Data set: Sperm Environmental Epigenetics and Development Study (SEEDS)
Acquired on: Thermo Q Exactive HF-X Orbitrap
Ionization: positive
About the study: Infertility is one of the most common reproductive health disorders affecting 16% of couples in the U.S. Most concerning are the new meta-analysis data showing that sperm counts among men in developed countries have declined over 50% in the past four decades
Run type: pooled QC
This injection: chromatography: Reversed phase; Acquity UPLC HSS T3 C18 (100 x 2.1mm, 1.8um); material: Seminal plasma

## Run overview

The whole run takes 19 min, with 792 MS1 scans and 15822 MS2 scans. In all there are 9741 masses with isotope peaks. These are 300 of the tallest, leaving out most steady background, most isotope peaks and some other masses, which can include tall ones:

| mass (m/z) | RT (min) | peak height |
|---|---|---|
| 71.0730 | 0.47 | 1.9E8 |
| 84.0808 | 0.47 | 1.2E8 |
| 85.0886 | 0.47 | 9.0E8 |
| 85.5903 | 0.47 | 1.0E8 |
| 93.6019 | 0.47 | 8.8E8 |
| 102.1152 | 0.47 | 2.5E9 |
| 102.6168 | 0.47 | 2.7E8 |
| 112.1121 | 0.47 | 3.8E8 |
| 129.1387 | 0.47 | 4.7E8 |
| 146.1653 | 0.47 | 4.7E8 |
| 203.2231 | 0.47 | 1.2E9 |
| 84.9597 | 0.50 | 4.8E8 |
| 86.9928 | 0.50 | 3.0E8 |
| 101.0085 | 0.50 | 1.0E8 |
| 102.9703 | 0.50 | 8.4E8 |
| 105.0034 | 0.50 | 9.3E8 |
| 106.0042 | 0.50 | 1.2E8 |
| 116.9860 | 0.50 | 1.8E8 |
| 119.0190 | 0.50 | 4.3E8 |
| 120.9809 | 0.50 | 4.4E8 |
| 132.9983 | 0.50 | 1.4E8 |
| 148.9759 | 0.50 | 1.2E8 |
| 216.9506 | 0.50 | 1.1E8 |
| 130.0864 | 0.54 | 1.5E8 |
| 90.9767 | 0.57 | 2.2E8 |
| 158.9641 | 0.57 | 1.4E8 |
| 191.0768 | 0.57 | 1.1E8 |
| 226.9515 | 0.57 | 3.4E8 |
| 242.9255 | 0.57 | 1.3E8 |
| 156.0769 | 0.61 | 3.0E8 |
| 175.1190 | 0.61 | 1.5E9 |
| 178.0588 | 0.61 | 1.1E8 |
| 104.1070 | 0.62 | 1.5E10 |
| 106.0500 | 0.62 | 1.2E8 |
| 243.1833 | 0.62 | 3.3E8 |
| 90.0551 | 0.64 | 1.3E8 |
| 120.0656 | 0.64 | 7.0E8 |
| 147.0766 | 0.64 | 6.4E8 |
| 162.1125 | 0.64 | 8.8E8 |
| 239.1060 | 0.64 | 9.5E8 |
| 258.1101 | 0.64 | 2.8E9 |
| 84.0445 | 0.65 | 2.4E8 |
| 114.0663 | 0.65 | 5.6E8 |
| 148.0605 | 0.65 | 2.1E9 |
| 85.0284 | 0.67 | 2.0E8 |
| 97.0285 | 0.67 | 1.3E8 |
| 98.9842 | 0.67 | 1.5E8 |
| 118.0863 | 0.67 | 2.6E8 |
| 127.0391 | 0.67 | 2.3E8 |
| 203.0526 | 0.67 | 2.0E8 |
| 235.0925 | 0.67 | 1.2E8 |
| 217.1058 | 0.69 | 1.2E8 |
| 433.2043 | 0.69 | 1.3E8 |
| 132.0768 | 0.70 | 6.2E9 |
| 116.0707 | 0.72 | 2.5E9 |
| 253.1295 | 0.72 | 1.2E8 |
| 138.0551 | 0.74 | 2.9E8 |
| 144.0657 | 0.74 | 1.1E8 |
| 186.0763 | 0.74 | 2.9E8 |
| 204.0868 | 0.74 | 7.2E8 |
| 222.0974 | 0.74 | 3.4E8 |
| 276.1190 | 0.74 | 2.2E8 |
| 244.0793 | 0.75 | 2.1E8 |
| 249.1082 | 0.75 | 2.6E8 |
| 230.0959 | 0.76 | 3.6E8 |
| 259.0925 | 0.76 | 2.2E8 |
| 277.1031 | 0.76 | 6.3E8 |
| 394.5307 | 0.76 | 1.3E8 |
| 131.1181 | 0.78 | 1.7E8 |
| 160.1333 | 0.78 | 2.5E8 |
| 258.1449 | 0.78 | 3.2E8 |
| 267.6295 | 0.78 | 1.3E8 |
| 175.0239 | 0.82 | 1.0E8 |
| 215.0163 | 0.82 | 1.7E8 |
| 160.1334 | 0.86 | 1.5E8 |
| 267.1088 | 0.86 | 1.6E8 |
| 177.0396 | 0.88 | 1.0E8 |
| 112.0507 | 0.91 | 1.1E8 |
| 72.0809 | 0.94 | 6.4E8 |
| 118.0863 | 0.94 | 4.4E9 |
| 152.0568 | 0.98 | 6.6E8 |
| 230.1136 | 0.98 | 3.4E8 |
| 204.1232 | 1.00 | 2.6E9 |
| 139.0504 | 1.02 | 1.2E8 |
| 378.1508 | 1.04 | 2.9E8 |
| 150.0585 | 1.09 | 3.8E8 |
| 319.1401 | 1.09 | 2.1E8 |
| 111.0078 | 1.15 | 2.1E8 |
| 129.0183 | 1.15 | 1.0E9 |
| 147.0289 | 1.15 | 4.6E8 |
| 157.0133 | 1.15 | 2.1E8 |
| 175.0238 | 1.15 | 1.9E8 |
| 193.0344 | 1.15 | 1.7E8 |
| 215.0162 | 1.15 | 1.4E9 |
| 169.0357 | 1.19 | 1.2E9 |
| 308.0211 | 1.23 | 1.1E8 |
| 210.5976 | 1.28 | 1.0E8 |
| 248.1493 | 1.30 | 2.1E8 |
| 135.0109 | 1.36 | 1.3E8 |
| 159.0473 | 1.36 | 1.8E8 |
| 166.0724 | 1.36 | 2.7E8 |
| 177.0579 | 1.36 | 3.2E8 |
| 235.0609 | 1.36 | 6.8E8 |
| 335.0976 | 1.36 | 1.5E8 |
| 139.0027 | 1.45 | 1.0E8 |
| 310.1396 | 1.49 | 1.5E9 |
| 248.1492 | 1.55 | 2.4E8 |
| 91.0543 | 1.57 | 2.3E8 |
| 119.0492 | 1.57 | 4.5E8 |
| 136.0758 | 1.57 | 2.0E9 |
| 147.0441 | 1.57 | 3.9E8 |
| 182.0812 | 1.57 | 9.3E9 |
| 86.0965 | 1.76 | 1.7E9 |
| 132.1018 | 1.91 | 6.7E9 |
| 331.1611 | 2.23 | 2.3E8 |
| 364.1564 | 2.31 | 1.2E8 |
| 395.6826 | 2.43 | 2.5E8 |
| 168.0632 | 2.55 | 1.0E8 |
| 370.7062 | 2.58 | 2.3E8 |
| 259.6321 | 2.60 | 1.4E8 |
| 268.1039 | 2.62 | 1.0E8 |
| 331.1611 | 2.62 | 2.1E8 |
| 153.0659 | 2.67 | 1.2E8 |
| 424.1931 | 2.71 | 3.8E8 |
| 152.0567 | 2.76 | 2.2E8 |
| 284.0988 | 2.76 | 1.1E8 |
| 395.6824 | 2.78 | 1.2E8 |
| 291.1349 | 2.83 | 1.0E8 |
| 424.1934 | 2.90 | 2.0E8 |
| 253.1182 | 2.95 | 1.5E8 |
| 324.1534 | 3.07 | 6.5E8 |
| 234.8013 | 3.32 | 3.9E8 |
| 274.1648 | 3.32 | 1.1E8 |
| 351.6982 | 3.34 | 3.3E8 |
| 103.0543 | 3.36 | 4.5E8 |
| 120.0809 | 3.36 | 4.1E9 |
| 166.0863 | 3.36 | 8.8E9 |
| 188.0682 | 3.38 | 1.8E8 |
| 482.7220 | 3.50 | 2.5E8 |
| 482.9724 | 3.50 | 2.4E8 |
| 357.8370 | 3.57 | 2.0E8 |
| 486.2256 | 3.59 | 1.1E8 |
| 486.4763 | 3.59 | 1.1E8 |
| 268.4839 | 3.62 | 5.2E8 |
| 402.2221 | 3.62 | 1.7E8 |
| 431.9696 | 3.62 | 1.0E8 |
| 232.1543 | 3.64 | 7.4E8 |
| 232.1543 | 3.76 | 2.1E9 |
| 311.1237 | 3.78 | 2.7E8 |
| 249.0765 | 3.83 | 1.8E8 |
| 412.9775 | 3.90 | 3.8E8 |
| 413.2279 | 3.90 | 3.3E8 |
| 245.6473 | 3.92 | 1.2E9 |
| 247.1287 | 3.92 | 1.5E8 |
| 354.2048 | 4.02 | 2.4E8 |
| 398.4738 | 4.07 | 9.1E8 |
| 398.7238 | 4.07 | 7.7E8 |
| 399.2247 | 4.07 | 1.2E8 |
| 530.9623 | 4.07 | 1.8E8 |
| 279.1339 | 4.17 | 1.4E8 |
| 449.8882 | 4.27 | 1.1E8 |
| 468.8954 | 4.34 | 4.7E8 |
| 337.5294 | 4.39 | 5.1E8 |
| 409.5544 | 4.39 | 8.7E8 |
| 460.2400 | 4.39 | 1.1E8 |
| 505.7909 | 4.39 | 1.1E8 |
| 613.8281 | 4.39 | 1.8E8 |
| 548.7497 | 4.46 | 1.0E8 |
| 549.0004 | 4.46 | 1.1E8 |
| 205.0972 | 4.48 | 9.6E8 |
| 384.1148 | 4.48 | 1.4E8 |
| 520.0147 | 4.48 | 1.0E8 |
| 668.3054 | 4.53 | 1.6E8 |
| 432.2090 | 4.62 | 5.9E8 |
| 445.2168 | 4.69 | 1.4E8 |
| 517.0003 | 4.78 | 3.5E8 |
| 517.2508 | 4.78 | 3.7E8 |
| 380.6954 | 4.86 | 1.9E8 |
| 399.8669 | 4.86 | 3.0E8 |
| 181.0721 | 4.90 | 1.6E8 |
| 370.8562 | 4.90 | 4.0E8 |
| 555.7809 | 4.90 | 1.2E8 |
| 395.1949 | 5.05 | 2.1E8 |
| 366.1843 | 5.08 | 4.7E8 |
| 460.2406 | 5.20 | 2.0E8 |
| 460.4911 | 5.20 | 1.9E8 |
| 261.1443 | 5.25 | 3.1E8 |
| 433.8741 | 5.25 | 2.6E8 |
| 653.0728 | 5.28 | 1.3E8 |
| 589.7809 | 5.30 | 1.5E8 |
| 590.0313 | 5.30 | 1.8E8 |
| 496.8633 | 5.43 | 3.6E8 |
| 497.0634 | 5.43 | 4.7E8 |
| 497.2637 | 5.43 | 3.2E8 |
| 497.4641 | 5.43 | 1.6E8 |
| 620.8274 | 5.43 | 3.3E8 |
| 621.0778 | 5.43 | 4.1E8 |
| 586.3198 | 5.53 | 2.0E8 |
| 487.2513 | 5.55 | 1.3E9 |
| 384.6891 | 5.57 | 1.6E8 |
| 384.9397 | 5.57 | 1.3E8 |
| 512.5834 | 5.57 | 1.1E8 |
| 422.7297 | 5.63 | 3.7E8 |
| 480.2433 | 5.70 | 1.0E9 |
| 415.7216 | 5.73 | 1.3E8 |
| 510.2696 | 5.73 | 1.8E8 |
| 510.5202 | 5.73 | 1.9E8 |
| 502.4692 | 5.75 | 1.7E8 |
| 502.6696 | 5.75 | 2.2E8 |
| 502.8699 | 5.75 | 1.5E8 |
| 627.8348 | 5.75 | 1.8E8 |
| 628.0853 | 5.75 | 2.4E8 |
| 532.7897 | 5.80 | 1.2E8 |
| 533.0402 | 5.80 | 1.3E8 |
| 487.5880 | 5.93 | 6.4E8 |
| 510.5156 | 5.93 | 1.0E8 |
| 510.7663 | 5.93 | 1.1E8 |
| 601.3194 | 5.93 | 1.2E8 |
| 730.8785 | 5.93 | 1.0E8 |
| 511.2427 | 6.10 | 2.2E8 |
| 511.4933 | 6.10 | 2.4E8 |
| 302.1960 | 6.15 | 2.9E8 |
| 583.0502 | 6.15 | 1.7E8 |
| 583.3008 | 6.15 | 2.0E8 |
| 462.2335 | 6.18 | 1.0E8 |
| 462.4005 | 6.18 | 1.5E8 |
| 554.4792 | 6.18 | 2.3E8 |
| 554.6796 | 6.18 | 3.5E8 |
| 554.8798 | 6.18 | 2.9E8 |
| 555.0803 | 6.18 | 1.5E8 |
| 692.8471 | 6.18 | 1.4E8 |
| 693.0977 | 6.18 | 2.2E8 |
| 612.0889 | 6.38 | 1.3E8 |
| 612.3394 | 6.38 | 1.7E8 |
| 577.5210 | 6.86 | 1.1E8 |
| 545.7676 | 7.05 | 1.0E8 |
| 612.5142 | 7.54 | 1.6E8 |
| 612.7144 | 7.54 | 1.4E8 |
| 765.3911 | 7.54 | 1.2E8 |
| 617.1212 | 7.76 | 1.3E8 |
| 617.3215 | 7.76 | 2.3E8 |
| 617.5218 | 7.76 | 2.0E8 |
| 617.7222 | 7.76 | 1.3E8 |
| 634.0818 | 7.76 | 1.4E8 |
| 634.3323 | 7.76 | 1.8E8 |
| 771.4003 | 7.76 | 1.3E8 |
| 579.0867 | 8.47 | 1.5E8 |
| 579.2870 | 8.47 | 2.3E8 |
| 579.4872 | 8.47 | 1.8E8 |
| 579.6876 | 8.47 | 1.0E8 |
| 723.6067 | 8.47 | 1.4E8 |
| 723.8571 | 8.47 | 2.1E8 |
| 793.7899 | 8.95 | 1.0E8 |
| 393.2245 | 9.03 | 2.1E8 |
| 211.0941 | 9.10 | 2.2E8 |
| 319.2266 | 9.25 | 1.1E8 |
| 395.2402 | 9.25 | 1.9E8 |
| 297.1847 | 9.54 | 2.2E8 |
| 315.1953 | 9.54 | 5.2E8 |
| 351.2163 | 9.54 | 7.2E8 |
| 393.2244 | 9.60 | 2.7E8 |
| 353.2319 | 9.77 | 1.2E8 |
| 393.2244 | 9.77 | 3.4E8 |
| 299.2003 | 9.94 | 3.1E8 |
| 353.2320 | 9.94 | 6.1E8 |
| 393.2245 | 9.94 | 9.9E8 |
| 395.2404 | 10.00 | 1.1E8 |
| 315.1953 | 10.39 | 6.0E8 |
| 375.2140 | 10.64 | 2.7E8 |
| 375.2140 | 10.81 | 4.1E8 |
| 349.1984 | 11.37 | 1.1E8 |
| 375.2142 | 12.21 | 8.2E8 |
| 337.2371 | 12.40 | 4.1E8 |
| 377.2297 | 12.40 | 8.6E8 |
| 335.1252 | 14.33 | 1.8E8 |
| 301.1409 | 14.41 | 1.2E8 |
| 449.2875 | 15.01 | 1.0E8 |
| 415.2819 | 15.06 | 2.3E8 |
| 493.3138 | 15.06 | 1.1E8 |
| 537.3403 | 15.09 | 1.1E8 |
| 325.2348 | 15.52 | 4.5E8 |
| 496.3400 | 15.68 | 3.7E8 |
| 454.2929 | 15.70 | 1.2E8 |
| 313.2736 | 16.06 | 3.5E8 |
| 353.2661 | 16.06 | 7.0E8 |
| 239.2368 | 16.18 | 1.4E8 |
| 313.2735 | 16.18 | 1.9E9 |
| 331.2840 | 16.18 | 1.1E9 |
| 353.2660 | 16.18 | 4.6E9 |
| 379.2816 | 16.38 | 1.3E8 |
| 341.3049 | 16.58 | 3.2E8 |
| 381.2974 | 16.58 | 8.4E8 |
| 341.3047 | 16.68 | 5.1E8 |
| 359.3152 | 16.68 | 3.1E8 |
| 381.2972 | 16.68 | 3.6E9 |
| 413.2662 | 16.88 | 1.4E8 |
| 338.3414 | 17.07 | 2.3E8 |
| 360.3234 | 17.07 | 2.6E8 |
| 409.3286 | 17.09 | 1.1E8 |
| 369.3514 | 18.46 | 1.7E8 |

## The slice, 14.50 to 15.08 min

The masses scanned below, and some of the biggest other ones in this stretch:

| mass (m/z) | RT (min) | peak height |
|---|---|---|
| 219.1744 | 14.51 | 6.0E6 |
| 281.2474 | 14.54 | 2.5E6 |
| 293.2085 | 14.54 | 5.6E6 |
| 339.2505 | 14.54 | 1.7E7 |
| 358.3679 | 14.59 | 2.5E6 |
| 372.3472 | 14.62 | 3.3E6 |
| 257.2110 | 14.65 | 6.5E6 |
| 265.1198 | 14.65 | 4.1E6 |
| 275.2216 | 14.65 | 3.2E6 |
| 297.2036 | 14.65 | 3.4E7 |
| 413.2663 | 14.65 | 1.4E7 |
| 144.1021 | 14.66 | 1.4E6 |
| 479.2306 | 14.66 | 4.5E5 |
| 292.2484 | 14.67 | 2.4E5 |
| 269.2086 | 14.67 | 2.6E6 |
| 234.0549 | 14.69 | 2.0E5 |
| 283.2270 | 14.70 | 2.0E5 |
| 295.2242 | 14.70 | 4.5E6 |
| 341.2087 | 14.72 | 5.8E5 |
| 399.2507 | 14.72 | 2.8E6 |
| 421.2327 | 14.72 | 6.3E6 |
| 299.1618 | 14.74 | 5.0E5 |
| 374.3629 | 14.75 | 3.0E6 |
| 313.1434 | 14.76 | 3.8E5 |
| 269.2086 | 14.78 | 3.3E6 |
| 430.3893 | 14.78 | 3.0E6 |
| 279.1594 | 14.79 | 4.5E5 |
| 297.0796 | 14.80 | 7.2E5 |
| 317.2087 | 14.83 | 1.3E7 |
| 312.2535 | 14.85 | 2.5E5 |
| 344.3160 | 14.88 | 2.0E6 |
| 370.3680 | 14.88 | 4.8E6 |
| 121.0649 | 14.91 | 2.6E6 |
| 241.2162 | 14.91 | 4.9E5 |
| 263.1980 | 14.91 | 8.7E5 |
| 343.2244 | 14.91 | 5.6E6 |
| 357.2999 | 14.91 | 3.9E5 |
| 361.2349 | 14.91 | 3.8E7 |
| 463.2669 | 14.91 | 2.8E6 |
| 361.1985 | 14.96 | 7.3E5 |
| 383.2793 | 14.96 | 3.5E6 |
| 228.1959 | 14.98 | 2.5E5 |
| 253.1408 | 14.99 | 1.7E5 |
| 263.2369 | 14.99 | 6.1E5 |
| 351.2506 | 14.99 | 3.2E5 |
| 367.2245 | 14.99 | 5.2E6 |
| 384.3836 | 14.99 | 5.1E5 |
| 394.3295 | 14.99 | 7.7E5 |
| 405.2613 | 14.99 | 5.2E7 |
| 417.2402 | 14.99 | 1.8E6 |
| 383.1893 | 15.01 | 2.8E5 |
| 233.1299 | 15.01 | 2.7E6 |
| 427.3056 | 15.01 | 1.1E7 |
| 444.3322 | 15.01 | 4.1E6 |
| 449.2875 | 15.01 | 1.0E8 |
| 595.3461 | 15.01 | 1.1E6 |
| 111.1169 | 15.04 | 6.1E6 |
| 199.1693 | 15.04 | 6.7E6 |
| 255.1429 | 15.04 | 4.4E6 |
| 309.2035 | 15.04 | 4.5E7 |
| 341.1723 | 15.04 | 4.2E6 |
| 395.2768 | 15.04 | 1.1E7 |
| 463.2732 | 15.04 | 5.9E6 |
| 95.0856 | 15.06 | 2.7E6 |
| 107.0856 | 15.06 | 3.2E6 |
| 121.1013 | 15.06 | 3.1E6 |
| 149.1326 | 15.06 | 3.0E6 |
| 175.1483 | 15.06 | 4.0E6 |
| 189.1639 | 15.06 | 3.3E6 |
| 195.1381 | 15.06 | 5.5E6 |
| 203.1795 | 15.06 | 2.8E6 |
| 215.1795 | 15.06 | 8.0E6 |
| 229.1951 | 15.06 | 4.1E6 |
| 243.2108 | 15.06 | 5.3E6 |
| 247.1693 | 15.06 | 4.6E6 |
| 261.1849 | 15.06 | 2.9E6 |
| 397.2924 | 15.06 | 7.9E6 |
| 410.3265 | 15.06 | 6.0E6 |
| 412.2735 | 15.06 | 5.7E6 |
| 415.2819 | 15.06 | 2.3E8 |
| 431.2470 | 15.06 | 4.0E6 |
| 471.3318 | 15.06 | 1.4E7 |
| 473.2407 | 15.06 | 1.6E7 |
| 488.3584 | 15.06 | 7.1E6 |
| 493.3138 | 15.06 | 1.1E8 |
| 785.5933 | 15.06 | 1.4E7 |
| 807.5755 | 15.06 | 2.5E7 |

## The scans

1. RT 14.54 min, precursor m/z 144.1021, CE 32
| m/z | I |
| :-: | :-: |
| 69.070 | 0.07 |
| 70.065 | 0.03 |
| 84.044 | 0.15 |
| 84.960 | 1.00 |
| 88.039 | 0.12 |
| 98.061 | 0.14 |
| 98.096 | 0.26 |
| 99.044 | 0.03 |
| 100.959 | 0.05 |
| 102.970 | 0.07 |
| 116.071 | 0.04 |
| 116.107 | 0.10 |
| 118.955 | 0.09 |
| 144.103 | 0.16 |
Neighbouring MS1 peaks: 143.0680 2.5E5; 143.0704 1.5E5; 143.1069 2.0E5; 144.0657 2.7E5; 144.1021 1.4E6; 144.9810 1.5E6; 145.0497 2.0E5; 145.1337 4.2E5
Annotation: Fragments: 98.096 C6H12N+, 84.044 C4H6NO+. Composition C7H14NO2+; not identified further. Possibly formed in the source.

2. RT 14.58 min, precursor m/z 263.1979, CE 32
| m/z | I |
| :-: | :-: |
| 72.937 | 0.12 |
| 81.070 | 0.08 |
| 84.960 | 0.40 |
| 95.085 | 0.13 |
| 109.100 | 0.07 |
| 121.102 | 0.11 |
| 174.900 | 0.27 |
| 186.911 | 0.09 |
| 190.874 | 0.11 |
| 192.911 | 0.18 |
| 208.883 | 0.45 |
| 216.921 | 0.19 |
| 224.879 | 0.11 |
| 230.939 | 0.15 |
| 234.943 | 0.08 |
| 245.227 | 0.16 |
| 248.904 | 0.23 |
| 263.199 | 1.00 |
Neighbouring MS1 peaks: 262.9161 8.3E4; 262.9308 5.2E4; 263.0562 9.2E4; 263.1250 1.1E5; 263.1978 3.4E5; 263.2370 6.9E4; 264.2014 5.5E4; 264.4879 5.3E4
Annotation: Reads as inorganic or metal-containing ion. (p = 0.80) The spectrum may be mixed.

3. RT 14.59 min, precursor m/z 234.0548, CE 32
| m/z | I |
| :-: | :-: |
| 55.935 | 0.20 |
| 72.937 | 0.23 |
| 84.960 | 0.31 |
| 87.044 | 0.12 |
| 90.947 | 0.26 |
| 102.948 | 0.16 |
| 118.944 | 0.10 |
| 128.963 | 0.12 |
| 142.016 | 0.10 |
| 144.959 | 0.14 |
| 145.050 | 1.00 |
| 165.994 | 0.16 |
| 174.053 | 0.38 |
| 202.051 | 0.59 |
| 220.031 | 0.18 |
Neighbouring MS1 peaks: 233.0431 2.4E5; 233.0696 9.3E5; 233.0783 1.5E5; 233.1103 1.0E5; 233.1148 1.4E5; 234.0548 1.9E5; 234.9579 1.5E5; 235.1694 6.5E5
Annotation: Precursor loses C5H8 to 165.994. Fragments with one fitting formula: 145.050 C6H9O4+, 87.044 C4H7O2+.

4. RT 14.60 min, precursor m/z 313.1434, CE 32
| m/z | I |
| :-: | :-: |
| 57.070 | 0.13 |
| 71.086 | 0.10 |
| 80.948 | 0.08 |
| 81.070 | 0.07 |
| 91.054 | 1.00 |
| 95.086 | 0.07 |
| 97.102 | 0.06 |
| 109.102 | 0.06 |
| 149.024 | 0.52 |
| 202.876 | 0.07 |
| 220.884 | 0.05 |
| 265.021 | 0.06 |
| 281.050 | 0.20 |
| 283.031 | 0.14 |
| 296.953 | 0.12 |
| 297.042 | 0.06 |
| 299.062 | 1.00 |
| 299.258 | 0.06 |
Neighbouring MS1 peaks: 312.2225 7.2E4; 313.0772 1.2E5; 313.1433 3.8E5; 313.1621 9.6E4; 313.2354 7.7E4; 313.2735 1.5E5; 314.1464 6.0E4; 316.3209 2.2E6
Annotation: Fragments with one fitting formula: 95.086 C7H11+, 91.054 C7H7+, 81.070 C6H9+, 71.086 C5H11+, 57.070 C4H9+. The spectrum may be mixed.

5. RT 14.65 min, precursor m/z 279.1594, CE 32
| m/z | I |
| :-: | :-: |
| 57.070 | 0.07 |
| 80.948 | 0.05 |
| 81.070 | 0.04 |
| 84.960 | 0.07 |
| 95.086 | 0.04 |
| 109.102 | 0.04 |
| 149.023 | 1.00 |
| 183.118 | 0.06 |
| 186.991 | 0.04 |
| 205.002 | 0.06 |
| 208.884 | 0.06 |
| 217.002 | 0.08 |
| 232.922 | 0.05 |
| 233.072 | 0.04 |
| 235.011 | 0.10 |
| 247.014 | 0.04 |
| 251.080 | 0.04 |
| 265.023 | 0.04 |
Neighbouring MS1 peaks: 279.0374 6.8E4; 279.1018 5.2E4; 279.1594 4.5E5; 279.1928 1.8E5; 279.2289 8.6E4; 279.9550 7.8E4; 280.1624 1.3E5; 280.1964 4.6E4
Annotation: Fragments: 183.118 C14H15+, 149.023 C8H5O3+, 95.086 C7H11+, 81.070 C6H9+, 57.070 C4H9+. Composition C16H23O4+; not identified further. (p = 1.00).
Chance of each structure for C16H22O4 [M+H]+:
Dibutyl phthalate, CCCCOC(=O)c1ccccc1C(=O)OCCCC: 0.26
O=C1CCC2(CC1)OOC1(O2)C2CC3CC(C2)CC1C3: 0.17
Diisobutyl phthalate, CC(C)COC(=O)c1ccccc1C(=O)OCC(C)C: 0.07
Octyl hydrogen phthalate, CCCCCCCCOC(=O)c1ccccc1C(=O)O: 0.04
something else: 0.46

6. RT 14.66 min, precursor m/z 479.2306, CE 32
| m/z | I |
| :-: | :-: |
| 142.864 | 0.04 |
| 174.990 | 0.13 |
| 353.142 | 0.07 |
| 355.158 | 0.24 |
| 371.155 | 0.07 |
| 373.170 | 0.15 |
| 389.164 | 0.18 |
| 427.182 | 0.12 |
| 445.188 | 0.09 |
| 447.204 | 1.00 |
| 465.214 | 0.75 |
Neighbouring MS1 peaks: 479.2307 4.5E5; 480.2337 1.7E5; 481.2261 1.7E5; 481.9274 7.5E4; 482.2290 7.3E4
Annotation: Ranked ion formulas (unconfirmed): C29H32N2NaO3+, score 0.14. Precursor loses CH4O to 447.204.

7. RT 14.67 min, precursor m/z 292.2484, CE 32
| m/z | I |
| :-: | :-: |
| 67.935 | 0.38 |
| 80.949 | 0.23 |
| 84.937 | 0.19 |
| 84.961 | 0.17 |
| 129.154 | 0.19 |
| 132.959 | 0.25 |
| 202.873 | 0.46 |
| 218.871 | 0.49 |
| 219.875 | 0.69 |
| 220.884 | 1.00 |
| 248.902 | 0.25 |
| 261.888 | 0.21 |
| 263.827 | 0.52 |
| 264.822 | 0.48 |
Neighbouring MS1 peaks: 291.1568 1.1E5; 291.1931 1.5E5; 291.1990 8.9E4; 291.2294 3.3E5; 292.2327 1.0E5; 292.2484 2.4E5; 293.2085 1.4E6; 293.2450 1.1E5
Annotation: Composition C15H34NO4+; not identified further. Another ion of the same compound would help confirm this. Some main peaks are unassigned, so the spectrum may be mixed.

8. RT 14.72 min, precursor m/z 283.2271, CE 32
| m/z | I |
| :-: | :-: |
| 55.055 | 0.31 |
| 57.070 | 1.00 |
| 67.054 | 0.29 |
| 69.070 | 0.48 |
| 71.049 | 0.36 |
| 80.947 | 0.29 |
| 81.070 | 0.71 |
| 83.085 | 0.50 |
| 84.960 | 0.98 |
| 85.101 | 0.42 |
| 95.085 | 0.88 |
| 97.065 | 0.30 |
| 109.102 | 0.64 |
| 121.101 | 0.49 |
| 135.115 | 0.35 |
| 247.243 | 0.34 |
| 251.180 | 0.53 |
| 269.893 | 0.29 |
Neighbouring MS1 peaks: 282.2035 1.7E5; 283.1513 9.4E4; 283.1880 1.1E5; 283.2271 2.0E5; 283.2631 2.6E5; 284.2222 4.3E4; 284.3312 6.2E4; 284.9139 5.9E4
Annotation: Assigned ions: 95.085 C7H11+, 81.070 C6H9+, 57.070 C4H9+. Composition C17H31O3+; not identified further. (p = 0.97).
Chance of each structure for C17H30O3 [M+H]+:
CC(=O)OCC1C(C)(O)CCC(CC=C(C)C)C1(C)C: 0.05
CC(=O)CCC=C(C)CCC1C(O)CCC(O)C1(C)C: 0.04
4-tridecyl-3,6-dioxabicyclo[3.1.0]hexan-2-one, CCCCCCCCCCCCCC1OC(=O)C2OC12: 0.04
something else: 0.87

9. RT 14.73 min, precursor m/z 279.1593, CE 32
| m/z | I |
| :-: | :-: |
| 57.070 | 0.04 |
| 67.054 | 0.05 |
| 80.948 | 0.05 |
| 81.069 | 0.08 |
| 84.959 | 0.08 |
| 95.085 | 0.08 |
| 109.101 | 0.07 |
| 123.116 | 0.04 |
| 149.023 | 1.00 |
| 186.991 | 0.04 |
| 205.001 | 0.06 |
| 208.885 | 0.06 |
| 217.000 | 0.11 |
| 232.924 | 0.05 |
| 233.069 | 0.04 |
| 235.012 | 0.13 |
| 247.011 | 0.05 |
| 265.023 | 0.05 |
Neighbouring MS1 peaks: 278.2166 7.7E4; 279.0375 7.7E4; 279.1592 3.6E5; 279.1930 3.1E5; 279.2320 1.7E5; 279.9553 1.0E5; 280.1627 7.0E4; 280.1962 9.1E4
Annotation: Assigned product ions: 149.023 C8H5O3+, 109.101 C8H13+, 95.085 C7H11+, 81.069 C6H9+. Ion C16H23O4+, likely [M+H]+ of C16H22O4; structure open. (p = 0.90). Likely class: Benzene and substituted derivatives.
Chance of each structure for C16H22O4 [M+H]+:
Dibutyl phthalate, CCCCOC(=O)c1ccccc1C(=O)OCCCC: 0.35
Diisobutyl phthalate, CC(C)COC(=O)c1ccccc1C(=O)OCC(C)C: 0.08
O=C1CCC2(CC1)OOC1(O2)C2CC3CC(C2)CC1C3: 0.05
Butyl isobutyl phthalate, CCCCOC(=O)c1ccccc1C(=O)OCC(C)C: 0.05
Octyl hydrogen phthalate, CCCCCCCCOC(=O)c1ccccc1C(=O)O: 0.03
something else: 0.44

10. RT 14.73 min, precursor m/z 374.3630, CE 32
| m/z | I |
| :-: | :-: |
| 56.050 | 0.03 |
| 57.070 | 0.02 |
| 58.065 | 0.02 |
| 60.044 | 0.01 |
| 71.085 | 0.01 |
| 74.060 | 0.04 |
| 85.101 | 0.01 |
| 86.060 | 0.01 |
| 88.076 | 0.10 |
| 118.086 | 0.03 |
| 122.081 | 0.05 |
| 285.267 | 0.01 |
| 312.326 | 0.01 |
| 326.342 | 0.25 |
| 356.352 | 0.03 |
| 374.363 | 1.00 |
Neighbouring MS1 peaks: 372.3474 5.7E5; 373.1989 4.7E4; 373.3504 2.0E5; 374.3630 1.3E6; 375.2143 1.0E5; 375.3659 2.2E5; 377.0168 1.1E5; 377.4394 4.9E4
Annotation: Fragments: 326.342 C21H44NO+, 88.076 C4H10NO+. [M+H]+ of C22H47NO3; a weak lead is N,N-bis(2-hydroxyethyl)octadecan-1-amine oxide, CCCCCCCCCCCCCCCCCC[N+]([O-])(CCO)CCO or something close to it. (p = 0.60) Likely class: Organonitrogen compounds.

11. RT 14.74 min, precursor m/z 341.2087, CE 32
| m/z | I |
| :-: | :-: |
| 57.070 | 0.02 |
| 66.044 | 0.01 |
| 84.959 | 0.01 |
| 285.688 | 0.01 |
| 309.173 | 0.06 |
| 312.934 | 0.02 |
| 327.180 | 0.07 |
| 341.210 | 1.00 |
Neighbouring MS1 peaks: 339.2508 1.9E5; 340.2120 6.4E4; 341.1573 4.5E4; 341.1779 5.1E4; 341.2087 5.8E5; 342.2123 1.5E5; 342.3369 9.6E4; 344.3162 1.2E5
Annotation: Composition C20H30NaO3+; not identified further. Another ion of the same compound would help confirm this.

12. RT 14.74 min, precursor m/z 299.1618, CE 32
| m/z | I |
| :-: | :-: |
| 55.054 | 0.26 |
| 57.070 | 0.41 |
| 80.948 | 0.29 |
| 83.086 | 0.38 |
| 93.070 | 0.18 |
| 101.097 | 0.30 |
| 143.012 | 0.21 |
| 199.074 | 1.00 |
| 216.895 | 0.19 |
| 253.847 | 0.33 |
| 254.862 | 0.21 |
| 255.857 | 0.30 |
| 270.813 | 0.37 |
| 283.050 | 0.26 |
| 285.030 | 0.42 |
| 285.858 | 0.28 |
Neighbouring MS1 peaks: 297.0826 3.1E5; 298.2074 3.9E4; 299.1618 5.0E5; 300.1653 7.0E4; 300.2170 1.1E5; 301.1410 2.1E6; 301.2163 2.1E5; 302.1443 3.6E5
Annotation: Likely Bis(2-butoxyethyl) hydrogen phosphate, CCCCOCCOP(=O)(O)OCCOCCCC or a close isomer (C12H27O6P, [M+H]+).

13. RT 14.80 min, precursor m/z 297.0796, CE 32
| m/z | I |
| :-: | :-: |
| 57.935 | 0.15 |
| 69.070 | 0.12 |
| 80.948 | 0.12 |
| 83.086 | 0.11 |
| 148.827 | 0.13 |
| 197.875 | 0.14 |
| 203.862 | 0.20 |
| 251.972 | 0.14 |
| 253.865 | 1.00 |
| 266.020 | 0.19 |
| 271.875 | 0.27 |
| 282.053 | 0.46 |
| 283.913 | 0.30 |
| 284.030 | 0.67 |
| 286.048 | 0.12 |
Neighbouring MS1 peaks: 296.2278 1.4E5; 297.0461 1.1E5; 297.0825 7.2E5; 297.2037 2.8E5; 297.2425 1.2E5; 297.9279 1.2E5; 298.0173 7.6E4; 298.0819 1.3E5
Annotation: Fragments with one fitting formula: 83.086 C6H11+, 69.070 C5H9+.

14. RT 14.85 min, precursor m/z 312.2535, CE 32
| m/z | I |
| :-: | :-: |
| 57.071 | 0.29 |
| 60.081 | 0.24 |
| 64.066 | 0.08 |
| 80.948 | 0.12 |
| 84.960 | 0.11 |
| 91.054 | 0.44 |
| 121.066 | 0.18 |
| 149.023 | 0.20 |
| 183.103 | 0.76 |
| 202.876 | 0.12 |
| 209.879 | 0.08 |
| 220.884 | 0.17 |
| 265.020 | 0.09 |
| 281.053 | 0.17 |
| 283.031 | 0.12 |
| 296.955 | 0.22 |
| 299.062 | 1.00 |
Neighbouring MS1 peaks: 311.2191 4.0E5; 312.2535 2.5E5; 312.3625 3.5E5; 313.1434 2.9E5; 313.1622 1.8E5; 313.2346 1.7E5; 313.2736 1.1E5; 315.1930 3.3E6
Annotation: Fragments with one fitting formula: 91.054 C7H7+, 60.081 C3H10N+. The spectrum may be mixed.

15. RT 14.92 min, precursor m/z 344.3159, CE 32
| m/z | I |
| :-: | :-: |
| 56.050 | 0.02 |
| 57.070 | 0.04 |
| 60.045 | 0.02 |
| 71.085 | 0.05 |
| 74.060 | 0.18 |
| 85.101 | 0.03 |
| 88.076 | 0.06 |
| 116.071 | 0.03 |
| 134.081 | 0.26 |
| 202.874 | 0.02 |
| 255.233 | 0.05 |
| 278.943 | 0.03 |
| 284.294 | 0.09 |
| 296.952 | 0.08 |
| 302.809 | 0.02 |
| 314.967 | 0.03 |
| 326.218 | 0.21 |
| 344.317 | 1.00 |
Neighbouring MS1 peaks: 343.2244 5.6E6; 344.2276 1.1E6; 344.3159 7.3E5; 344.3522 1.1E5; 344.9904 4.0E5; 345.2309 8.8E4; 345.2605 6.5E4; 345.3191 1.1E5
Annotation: Peaks explained: 255.233 C16H31O2+, 134.081 C5H12NO3+, 88.076 C4H10NO+, 74.060 C3H8NO+. Composition C20H42NO3+; not identified further. (p = 0.96)

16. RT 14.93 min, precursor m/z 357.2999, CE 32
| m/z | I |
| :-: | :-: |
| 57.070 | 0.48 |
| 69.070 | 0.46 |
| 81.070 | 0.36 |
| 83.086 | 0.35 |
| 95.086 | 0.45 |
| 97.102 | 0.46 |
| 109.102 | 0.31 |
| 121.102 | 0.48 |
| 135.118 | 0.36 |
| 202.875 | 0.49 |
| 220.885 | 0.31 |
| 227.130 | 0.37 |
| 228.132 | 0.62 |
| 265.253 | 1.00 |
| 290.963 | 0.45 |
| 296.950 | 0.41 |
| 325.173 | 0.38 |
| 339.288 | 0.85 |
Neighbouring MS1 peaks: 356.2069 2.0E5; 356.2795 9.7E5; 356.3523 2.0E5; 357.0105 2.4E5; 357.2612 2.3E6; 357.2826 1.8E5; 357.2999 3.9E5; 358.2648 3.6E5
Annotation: Assigned product ions: 339.288 C21H39O3+, 265.253 C18H33O+, 121.102 C9H13+, 57.070 C4H9+. Ion C21H41O4+, likely [M+H]+ of C21H40O4; structure open. (p = 0.75) Likely class: Glycerolipids. The spectrum may be mixed.

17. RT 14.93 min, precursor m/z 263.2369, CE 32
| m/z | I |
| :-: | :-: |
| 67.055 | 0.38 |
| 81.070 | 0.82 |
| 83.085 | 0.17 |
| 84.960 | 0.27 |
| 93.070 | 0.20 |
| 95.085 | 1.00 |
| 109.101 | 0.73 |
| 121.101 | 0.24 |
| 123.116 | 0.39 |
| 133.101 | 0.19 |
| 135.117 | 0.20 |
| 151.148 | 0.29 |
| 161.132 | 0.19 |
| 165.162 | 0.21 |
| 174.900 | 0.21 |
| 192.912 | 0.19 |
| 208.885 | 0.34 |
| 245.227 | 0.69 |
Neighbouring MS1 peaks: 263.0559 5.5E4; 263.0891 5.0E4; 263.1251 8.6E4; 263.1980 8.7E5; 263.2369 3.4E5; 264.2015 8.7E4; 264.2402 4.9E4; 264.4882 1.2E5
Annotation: Fragment formulas: 95.085 C7H11+, 81.070 C6H9+. Composition C18H31O+; not identified further. (p = 1.00) Likely class: Fatty Acyls.

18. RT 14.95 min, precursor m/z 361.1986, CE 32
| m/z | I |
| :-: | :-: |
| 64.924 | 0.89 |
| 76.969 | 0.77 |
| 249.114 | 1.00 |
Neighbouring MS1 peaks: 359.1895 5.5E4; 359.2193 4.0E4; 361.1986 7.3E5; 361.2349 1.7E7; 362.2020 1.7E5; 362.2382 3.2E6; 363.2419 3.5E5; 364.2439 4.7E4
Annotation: Ion formula probably C19H30NaO5+. The spectrum may be mixed.

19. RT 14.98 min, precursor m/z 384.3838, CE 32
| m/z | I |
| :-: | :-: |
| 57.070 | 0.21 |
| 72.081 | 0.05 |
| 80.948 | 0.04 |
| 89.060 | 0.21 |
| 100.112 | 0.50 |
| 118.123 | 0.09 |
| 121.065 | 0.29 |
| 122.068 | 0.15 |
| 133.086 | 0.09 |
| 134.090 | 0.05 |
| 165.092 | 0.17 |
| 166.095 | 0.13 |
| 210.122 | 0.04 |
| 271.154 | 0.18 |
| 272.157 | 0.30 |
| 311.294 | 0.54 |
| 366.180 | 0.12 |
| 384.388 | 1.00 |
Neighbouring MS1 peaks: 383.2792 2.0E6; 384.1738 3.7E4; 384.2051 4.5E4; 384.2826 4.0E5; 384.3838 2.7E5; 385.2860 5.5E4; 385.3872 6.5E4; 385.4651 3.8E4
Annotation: Fragments with one fitting formula: 165.092 C10H13O2+, 121.065 C8H9O+, 100.112 C6H14N+, 89.060 C4H9O2+, 57.070 C4H9+. The spectrum may be mixed.

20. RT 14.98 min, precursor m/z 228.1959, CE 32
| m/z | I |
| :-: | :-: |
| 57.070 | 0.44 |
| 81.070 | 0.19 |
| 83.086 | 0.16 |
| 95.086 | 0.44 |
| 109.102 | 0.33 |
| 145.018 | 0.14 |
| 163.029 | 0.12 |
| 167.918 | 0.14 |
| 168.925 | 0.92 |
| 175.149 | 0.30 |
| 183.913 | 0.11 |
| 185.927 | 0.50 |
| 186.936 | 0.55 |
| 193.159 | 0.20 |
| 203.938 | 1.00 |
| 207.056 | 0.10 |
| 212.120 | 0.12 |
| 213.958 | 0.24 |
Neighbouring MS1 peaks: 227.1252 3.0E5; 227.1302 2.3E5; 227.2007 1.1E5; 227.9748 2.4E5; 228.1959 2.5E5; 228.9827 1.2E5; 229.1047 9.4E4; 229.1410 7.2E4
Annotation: Ion formula probably C13H26NO2+. This spectrum alone may not be enough to confirm it. The spectrum may be mixed.

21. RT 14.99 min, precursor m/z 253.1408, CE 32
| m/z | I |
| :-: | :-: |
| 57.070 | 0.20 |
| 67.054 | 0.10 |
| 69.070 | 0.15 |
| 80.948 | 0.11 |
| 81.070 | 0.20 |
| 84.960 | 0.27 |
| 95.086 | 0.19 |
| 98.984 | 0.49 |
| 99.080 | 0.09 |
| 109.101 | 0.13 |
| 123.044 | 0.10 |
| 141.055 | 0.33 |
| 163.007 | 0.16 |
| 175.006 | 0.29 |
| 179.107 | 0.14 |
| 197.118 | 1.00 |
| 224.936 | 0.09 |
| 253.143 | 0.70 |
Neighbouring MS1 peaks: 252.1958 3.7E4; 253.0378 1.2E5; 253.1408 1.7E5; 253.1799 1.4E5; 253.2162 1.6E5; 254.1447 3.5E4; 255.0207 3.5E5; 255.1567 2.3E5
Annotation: Fragments with one fitting formula: 109.101 C8H13+, 95.086 C7H11+, 81.070 C6H9+, 69.070 C5H9+, 57.070 C4H9+. The spectrum may be mixed.

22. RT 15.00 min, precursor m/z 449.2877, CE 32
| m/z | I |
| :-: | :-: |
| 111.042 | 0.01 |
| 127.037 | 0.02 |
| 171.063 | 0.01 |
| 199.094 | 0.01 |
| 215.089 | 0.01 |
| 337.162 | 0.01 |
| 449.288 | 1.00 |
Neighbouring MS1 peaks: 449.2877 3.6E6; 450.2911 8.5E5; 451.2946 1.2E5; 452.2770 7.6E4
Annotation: Assigned ions: 337.162 C16H26NaO6+, 171.063 C6H12NaO4+, 127.037 C4H8NaO3+. [M+Na]+ of C24H42O6; best candidate, uncertain: CC(C)(C)CC(C)(C)c1ccc(OCCOCCOCCOCCOCCO)cc1. (p = 0.64).
Chance of each structure for C24H42O6 [M+Na]+:
CC(C)(C)CC(C)(C)c1ccc(OCCOCCOCCOCCOCCO)cc1: 0.64
CCCCCC(C)(C)c1ccc(OCCOCCOCCOCCOCCO)cc1: 0.05
CCOCCOCCOCC(OCCO)Oc1ccc(C(C)(C)CC(C)(C)C)cc1: 0.04
something else: 0.27

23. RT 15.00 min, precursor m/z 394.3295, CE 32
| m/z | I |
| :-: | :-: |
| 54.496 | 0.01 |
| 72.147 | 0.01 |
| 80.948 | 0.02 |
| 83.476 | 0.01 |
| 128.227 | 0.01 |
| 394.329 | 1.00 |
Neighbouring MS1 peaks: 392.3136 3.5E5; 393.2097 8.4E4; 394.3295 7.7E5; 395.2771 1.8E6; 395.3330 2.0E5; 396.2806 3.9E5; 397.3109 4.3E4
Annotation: Composition C22H45NNaO3+; not identified further. Another ion of the same compound would help confirm this.

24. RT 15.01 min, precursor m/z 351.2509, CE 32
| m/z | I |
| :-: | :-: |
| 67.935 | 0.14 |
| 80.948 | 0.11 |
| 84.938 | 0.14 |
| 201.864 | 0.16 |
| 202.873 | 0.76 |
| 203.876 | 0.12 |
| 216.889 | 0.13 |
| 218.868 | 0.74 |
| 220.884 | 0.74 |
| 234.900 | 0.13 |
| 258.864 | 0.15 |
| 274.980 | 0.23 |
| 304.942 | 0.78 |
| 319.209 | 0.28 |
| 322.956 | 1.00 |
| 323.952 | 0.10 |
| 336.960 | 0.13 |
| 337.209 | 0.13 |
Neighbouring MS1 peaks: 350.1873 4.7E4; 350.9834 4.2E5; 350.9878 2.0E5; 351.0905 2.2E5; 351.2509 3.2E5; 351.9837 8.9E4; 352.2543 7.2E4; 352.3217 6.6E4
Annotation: No confident match or formula. The spectrum may be mixed.

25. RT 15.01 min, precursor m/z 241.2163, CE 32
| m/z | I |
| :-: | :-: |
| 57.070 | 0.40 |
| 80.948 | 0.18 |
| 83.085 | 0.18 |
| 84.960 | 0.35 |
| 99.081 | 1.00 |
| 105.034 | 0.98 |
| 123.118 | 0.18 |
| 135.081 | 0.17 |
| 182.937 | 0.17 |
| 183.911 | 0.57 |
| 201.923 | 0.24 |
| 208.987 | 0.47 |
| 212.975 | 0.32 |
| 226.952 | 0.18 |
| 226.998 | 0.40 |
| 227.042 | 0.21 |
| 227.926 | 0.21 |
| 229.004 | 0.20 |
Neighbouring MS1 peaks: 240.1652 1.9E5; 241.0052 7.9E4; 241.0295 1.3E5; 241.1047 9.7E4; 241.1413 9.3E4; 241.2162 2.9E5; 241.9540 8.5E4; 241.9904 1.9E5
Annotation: Fragment formulas: 123.118 C9H15+, 99.081 C6H11O+, 57.070 C4H9+. Ion C15H29O2+, likely [M+H]+ of C15H28O2; structure open. The spectrum may be mixed.

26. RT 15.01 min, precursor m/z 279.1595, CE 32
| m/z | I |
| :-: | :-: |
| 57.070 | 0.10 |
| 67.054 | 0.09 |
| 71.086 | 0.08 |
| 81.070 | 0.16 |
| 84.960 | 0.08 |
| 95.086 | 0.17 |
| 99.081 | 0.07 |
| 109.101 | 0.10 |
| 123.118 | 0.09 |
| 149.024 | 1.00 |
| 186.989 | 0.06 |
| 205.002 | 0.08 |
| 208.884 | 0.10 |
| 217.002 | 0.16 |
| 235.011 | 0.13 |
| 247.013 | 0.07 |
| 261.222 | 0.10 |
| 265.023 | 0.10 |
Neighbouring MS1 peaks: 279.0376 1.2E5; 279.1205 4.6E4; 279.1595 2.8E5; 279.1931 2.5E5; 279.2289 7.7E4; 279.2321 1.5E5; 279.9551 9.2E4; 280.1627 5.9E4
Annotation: Assigned ions: 149.024 C8H5O3+, 95.086 C7H11+. Composition C16H23O4+; not identified further. (p = 0.99). Likely class: Benzene and substituted derivatives.
Chance of each structure for C16H22O4 [M+H]+:
Dibutyl phthalate, CCCCOC(=O)c1ccccc1C(=O)OCCCC: 0.10
Diisobutyl phthalate, CC(C)COC(=O)c1ccccc1C(=O)OCC(C)C: 0.06
MEHP, CCCCC(CC)COC(=O)c1ccccc1C(=O)O: 0.04
something else: 0.80

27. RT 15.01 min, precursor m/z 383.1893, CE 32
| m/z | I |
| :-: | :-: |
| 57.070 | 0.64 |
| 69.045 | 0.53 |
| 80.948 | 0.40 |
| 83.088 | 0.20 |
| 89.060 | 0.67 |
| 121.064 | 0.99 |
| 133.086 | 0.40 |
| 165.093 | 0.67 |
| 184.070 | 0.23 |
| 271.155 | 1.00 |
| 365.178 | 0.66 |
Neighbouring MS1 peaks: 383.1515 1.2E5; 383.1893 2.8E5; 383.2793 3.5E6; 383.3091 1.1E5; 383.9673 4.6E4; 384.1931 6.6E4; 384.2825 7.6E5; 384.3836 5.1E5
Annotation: Precursor loses H2O to 365.178. Fragments with one fitting formula: 133.086 C6H13O3+, 89.060 C4H9O2+, 69.045 C3H5N2+, 57.070 C4H9+. The spectrum may be mixed.

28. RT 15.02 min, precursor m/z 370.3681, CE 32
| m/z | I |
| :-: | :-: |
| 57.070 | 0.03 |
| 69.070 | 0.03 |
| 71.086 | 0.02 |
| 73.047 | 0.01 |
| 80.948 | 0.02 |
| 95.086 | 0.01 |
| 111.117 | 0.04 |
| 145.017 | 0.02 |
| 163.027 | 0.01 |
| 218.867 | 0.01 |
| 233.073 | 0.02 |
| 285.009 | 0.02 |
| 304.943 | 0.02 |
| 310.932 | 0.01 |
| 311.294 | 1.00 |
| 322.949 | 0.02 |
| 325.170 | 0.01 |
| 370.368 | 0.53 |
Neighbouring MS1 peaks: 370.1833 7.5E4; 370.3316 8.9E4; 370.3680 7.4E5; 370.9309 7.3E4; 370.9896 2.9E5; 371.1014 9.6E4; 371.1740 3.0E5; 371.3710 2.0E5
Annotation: Ion C23H48NO2+, likely [M]+ of C23H48NO2; structure open. (p = 0.98). Likely class: Organonitrogen compounds.
Chance of each structure for C23H48NO2 [M]+:
Choline stearate, CCCCCCCCCCCCCCCCCC(=O)OCC[N+](C)(C)C: 0.62
something else: 0.38

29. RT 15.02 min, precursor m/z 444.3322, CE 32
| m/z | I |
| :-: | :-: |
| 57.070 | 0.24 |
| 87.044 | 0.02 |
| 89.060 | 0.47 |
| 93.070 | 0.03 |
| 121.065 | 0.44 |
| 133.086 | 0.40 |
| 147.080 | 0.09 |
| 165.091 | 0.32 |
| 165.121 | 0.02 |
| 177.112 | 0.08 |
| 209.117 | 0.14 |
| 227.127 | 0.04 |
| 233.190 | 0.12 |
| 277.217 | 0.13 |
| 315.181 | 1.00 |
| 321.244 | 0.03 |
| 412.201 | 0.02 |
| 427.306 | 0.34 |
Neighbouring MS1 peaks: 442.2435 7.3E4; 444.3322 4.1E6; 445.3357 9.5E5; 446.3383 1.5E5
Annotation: Comes out with scan 22, and the two masses fit one molecule, C24H42O6, as [M+Na]+ there and [M+NH4]+ here. Assigned ions: 427.306 C24H43O6+, 315.181 C16H27O6+, 209.117 C12H17O3+, 165.091 C10H13O2+, 121.065 C8H9O+, 57.070 C4H9+. [M+NH4]+ of C24H42O6, probably CC(C)(C)CC(C)(C)c1ccc(OCCOCCOCCOCCOCCO)cc1. (p = 0.77).
Chance of each structure for C24H42O6 [M+NH4]+:
CC(C)(C)CC(C)(C)c1ccc(OCCOCCOCCOCCOCCO)cc1: 0.77
something else: 0.23

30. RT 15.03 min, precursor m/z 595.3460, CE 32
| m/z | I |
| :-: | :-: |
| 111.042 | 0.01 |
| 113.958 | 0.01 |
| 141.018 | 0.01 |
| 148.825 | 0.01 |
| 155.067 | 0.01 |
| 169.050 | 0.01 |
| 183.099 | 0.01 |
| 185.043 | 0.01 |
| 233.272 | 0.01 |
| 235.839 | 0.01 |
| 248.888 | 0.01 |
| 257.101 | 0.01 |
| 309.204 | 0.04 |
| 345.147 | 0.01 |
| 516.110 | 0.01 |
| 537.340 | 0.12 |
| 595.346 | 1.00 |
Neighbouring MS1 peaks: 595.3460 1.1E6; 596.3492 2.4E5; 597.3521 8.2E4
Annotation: Peaks explained: 537.340 C28H50NaO8+, 309.204 C16H30NaO4+. Ion formula probably C30H52NaO10+. (p = 0.53).
Chance of each structure for C30H52O10 [M+Na]+:
CCCCCCCCc1ccc(OCCOCCOCCOCCOCCOCCOCCOCC(=O)O)cc1: 0.11
CC(C)(C)CC(C)(C)c1ccc(OCCOCCOCCOCCOCCOCCOCCOCC(=O)O)cc1 (in silico): 0.03
something else: 0.86

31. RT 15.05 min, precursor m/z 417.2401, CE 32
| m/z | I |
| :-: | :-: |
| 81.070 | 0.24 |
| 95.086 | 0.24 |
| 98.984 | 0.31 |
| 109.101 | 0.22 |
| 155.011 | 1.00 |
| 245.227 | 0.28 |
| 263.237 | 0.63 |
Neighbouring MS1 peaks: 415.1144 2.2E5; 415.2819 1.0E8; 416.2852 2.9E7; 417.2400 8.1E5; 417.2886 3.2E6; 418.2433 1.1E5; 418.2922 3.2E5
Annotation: Fragment formulas: 263.237 C18H31O+, 155.011 C3H8O5P+. Ion formula probably C21H38O6P+. (p = 0.64) The spectrum may be mixed.
Chance of each structure for C21H37O6P [M+H]+:
CPA(18:2(9Z,12Z)/0:0), CCCCCC=CCC=CCCCCCCCC(=O)OCC1COP(=O)(O)O1: 0.43
something else: 0.57

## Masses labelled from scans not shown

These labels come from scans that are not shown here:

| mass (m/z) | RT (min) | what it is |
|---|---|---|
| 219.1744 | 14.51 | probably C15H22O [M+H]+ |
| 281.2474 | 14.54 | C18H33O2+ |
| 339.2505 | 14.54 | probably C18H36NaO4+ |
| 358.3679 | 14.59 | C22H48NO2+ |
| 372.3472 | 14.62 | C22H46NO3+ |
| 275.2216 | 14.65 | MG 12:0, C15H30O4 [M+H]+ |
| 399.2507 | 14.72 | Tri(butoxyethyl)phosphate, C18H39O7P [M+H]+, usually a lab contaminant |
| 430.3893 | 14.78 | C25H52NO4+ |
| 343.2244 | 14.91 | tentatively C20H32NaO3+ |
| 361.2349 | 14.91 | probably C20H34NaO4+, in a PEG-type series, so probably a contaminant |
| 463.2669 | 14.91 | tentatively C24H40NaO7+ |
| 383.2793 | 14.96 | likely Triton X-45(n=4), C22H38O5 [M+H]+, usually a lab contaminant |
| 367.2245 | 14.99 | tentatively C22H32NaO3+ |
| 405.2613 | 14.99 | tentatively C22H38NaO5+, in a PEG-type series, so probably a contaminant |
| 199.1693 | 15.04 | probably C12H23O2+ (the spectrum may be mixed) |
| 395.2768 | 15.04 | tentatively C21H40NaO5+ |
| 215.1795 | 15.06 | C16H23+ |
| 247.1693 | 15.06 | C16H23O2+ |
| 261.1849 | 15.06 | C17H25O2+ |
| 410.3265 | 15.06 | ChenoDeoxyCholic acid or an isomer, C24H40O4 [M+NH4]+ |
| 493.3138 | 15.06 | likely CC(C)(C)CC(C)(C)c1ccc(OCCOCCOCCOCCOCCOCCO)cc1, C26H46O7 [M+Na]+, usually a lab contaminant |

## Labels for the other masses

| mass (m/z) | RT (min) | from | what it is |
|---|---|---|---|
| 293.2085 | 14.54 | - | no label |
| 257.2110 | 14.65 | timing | probably [M+H-H2O]+ of the molecule that gives 275.2216 (MG 12:0) |
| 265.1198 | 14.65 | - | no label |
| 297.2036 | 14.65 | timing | probably [M+Na]+ of the molecule that gives 275.2216 (MG 12:0) |
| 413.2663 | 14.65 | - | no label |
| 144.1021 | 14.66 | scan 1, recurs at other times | probably C7H14NO2+ (perhaps background, or a peak's tail) |
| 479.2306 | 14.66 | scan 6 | no label |
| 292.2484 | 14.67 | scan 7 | probably C15H34NO4+ (the spectrum may be mixed) |
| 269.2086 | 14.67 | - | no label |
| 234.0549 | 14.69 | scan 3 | no label |
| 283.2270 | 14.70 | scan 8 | C17H31O3+ |
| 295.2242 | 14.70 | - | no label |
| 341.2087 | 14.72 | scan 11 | probably C20H30NaO3+ |
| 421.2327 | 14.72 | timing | probably [M+Na]+ of the molecule that gives 399.2507 (Tri(butoxyethyl)phosphate), usually a lab contaminant |
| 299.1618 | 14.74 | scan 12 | likely Bis(2-butoxyethyl) hydrogen phosphate or an isomer, C12H27O6P [M+H]+, usually a lab contaminant |
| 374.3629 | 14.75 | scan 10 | tentatively N,N-bis(2-hydroxyethyl)octadecan-1-amine oxide or an isomer, C22H47NO3 [M+H]+, usually a lab contaminant |
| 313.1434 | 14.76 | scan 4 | no label |
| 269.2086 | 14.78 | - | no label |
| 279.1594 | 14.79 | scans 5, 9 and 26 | probably C16H22O4 [M+H]+ |
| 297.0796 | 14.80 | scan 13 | no label |
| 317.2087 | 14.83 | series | likely a PEG-type polymer or detergent, in a series with steps of C2H4O |
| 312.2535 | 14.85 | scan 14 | no label |
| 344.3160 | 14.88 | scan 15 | C20H42NO3+ |
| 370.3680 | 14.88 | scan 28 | probably C23H48NO2 [M]+ |
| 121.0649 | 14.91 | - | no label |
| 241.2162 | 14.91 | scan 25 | probably C15H28O2 [M+H]+ (the spectrum may be mixed) |
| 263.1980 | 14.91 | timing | probably [M+Na]+ of the molecule that gives 241.2162 (C15H28O2) |
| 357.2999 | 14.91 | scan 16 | probably C21H40O4 [M+H]+ (the spectrum may be mixed) |
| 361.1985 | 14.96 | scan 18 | tentatively C19H30NaO5+ (the spectrum may be mixed) |
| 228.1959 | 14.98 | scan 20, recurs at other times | tentatively C13H26NO2+ (the spectrum may be mixed) (perhaps background, or a peak's tail) |
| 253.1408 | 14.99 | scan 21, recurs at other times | no label (perhaps background, or a peak's tail) |
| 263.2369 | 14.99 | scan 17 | C18H31O+ |
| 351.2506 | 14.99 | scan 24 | no label |
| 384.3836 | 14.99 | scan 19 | no label |
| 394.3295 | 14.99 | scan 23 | probably C22H45NNaO3+ |
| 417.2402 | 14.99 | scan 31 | tentatively C21H38O6P+ (the spectrum may be mixed) |
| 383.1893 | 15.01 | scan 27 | no label |
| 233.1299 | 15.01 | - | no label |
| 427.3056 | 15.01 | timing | probably [M+H]+ of the molecule that gives 444.3322 (likely CC(C)(C)CC(C)(C)c1ccc(OCCOCCOCCOCCOCCO)cc1), usually a lab contaminant |
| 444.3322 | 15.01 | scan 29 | likely CC(C)(C)CC(C)(C)c1ccc(OCCOCCOCCOCCOCCO)cc1, C24H42O6 [M+NH4]+, usually a lab contaminant |
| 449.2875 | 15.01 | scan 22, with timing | probably [M+Na]+ of the molecule that gives 444.3322 (likely CC(C)(C)CC(C)(C)c1ccc(OCCOCCOCCOCCOCCO)cc1), usually a lab contaminant |
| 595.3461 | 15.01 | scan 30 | tentatively C30H52NaO10+ |
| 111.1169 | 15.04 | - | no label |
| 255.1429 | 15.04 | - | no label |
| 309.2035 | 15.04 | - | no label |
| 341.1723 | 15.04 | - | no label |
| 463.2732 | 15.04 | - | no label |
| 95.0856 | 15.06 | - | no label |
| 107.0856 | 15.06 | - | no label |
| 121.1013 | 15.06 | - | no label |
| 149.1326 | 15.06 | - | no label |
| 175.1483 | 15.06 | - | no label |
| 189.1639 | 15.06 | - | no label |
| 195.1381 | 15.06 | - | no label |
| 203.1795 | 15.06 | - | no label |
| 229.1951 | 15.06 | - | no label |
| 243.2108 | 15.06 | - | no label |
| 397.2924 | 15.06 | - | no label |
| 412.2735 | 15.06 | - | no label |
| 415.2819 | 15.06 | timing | probably [M+Na]+ of the molecule that gives 410.3265 (ChenoDeoxyCholic acid or an isomer) |
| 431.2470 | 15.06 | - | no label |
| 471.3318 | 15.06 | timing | probably [M+H]+ of the molecule that gives 493.3138 (C26H46O7), usually a lab contaminant |
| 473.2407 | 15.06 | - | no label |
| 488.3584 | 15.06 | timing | probably [M+NH4]+ of the molecule that gives 493.3138 (C26H46O7), usually a lab contaminant |
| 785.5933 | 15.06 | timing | probably [2M+H]+ of the molecule that gives 410.3265 (ChenoDeoxyCholic acid or an isomer) |
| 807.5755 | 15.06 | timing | probably [2M+Na]+ of the molecule that gives 410.3265 (ChenoDeoxyCholic acid or an isomer) |

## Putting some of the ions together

- At 14.65 min, 3 masses probably come from one molecule, MG 12:0 (C15H30O4): 275.2216 [M+H]+, 297.2036 [M+Na]+ and 257.2110 [M+H-H2O]+.
- At 14.72 min, 2 masses probably come from one molecule, Tri(butoxyethyl)phosphate (C18H39O7P), usually a lab contaminant: 399.2507 [M+H]+ and 421.2327 [M+Na]+.
- At 14.91 min, 2 masses probably come from one molecule, C15H28O2: 241.2162 [M+H]+ and 263.1980 [M+Na]+.
- At 15.01 min, 3 masses probably come from one molecule, likely CC(C)(C)CC(C)(C)c1ccc(OCCOCCOCCOCCOCCO)cc1 (C24H42O6), usually a lab contaminant: 444.3322 [M+NH4]+, 427.3056 [M+H]+ and 449.2875 [M+Na]+.
- At 15.06 min, 3 masses probably come from one molecule, likely CC(C)(C)CC(C)(C)c1ccc(OCCOCCOCCOCCOCCOCCO)cc1 (C26H46O7), usually a lab contaminant: 493.3138 [M+Na]+, 471.3318 [M+H]+ and 488.3584 [M+NH4]+.
- At 15.06 min, 4 masses probably come from one molecule, ChenoDeoxyCholic acid or an isomer (C24H40O4): 410.3265 [M+NH4]+, 415.2819 [M+Na]+, 785.5933 [2M+H]+ and 807.5755 [2M+Na]+.